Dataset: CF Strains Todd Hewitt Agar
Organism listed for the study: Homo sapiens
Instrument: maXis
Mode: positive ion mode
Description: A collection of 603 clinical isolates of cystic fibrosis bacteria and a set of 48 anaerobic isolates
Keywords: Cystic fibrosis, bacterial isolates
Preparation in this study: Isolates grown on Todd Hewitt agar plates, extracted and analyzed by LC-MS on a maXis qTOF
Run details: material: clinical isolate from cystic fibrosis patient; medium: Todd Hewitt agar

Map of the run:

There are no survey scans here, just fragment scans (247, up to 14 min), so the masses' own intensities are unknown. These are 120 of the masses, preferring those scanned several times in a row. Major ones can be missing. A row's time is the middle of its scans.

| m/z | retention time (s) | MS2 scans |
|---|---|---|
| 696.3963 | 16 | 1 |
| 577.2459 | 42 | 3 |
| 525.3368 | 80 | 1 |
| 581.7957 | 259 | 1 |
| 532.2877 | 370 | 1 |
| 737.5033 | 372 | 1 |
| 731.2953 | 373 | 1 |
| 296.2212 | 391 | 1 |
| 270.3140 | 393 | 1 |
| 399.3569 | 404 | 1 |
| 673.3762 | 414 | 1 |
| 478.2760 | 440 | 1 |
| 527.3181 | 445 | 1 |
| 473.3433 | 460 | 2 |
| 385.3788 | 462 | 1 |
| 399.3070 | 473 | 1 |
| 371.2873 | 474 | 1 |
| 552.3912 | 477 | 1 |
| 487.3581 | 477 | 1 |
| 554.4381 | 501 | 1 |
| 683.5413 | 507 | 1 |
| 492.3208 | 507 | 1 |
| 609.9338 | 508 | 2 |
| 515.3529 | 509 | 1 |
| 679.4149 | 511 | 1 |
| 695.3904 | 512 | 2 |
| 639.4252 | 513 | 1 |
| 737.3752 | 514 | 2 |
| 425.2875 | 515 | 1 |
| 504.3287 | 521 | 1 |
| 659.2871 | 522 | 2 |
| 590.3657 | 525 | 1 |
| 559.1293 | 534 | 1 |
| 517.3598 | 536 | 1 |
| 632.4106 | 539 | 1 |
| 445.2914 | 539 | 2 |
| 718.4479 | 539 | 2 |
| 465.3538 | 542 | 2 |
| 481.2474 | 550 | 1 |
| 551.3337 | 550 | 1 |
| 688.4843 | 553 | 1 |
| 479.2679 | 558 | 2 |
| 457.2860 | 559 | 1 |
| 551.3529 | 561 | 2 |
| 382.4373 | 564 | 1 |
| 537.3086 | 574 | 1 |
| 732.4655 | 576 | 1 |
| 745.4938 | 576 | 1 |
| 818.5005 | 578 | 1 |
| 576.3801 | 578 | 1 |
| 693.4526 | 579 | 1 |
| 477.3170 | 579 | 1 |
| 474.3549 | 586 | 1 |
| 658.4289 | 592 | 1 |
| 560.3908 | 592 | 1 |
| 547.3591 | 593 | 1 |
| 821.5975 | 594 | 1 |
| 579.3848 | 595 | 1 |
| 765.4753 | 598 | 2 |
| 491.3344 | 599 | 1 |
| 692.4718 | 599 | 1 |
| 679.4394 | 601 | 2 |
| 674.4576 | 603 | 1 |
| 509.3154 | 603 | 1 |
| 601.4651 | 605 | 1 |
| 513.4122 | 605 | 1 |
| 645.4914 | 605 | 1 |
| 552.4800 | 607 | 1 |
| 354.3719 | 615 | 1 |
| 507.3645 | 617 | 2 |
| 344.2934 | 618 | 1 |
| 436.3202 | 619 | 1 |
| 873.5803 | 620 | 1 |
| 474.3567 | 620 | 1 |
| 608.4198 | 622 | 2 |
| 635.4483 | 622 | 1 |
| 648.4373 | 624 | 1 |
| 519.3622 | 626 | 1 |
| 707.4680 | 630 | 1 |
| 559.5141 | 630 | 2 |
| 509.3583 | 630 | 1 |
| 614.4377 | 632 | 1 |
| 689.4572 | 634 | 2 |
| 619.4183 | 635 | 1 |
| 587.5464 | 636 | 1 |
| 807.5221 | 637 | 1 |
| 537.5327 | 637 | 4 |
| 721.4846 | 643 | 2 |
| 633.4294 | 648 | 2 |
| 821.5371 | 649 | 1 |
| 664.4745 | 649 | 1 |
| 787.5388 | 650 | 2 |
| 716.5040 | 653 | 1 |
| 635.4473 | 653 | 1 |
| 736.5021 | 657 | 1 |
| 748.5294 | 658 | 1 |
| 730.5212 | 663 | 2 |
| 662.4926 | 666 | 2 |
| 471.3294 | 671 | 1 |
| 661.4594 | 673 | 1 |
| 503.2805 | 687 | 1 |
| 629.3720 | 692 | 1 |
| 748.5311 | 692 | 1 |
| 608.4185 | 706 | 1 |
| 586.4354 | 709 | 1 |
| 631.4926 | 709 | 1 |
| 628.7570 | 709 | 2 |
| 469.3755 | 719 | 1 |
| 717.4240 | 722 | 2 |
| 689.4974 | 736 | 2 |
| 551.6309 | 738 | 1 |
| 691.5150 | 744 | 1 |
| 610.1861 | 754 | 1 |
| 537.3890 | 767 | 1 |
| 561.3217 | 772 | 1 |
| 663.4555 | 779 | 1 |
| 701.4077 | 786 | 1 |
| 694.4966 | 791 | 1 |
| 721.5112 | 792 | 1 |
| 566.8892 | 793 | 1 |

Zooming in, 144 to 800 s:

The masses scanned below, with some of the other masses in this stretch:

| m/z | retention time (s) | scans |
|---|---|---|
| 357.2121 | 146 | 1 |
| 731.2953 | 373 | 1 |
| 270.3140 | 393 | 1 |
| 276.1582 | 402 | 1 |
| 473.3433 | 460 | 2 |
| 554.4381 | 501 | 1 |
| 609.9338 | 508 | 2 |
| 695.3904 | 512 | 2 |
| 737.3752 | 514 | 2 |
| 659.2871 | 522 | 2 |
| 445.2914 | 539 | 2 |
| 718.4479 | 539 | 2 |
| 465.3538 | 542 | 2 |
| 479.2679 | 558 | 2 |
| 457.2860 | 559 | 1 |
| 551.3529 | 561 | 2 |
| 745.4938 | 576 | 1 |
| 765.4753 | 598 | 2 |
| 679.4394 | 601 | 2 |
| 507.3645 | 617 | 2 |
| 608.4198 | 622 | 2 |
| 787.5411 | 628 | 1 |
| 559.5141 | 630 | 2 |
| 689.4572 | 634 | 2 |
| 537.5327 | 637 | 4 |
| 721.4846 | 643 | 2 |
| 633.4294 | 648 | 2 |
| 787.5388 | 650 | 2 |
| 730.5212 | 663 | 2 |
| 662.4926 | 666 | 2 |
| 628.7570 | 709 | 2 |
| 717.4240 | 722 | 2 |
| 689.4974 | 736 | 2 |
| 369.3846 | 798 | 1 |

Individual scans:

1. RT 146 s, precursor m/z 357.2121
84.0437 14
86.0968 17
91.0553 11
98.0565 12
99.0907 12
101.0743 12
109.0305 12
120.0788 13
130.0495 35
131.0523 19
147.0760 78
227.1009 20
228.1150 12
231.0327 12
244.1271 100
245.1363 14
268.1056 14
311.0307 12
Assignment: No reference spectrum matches. No formula scored well. Small ions: 130.0495 C5H8NO3+, 99.0907 C5H11N2+, 86.0968 C5H12N+.

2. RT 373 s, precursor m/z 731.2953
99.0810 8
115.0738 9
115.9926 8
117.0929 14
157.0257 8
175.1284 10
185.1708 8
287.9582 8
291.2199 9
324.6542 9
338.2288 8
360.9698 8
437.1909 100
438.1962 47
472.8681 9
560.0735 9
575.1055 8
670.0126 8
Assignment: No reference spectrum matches. No formula scored well. Small ions: 99.0810 C6H11O+.

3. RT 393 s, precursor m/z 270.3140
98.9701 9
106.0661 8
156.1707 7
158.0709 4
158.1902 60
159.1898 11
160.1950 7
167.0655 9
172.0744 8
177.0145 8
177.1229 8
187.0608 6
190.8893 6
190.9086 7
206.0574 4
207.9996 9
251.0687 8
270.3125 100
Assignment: The ion is C18H40N+. This scan alone may not settle the call.

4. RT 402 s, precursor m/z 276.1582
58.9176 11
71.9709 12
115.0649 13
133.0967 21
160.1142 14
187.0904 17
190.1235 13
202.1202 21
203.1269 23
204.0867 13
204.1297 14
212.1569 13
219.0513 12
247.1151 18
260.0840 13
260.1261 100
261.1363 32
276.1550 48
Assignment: Best ion formula, uncertain: C16H22NO3+. This scan alone may not settle the call. Some main peaks are unassigned, so the spectrum may be mixed.

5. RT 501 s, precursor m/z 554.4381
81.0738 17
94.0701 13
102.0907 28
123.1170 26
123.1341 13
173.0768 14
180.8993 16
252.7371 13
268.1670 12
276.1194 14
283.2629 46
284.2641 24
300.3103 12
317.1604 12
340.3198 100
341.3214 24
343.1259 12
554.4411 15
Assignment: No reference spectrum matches. No formula scored well. Small ions: 123.1170 C9H15+.

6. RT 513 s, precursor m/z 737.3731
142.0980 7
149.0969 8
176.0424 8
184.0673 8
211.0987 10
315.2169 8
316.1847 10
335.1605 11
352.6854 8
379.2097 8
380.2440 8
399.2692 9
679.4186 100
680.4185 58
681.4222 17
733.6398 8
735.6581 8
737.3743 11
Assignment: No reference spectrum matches. No formula scored well. Small ions: 149.0969 C10H13O+.

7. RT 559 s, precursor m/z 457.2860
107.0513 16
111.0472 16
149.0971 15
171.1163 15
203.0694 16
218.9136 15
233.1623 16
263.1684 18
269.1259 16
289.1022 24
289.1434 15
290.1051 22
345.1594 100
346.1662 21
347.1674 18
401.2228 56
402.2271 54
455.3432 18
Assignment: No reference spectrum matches. No formula scored well. Mass differences fit C4H8 to 401.2228. Small ions: 171.1163 C13H15+.

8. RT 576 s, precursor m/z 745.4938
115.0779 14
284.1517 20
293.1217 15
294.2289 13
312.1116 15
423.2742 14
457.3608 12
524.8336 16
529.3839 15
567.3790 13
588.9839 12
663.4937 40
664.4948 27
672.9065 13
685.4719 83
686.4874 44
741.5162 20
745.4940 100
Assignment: Best ion formula, uncertain: C38H75NaO10P+. This scan alone may not settle the call. Estimated probability 0.74.
Annotated peaks:
- 529.3839 = C26H58O8P+
- 567.3790 = C30H57NaO6P+
- 685.4719 = C36H71NaO8P+ (C2H4O2 lost)
- 745.4940 = C38H75NaO10P+ (precursor)

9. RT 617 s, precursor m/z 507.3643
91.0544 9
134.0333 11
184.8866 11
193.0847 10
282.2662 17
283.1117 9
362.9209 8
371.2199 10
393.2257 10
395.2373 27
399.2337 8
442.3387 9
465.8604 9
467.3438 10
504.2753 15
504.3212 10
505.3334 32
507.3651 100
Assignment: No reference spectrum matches. No formula scored well. Small ions: 91.0544 C7H7+.

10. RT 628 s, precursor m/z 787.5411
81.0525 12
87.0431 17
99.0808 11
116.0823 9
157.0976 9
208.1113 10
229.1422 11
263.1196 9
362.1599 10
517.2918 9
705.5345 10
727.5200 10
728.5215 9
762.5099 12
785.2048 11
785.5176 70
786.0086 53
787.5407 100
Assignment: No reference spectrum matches. No formula scored well. Mass differences fit C2H4O2 to 727.5200. Small ions: 99.0808 C6H11O+, 87.0431 C4H7O2+.

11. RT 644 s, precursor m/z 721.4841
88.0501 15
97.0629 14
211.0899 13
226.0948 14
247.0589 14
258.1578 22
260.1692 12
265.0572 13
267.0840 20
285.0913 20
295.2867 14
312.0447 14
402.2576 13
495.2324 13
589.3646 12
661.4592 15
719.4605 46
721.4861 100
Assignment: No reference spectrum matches. No formula scored well. Mass differences fit C2H4O2 to 661.4592.

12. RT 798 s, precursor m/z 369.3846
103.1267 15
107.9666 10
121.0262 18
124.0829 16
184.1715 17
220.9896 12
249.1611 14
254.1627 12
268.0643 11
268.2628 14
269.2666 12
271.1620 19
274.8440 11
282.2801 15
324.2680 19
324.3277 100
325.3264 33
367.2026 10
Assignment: Ion C23H49N2O+, likely [M+H]+ of C23H48N2O; structure open.

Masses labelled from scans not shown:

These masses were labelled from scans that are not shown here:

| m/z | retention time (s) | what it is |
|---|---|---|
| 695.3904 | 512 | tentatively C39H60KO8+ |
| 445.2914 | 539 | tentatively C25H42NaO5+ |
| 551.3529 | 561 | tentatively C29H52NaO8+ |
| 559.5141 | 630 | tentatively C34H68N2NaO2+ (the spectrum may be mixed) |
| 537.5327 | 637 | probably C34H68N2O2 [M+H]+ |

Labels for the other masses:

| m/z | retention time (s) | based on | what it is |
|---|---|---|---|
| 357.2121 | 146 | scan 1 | unlabelled |
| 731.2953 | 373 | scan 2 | unlabelled |
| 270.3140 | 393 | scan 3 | probably C18H40N+ |
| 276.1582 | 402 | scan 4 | tentatively C16H22NO3+ (the spectrum may be mixed) |
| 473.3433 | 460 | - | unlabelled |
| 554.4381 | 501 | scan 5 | unlabelled |
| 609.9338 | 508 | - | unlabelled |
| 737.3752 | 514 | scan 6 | unlabelled |
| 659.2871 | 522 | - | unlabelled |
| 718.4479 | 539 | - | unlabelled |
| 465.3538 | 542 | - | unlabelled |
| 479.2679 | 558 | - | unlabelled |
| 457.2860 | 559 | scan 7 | unlabelled |
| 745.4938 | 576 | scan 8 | tentatively C38H75NaO10P+ |
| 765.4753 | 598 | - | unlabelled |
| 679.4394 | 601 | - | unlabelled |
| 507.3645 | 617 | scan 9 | unlabelled |
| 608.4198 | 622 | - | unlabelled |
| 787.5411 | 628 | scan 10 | unlabelled |
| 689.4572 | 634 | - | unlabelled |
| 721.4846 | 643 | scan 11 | unlabelled |
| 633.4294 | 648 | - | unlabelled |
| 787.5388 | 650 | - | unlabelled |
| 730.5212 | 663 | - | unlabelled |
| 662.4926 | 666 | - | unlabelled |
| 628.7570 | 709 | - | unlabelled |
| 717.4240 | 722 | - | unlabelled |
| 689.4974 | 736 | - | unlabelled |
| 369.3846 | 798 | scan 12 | probably C23H48N2O [M+H]+ |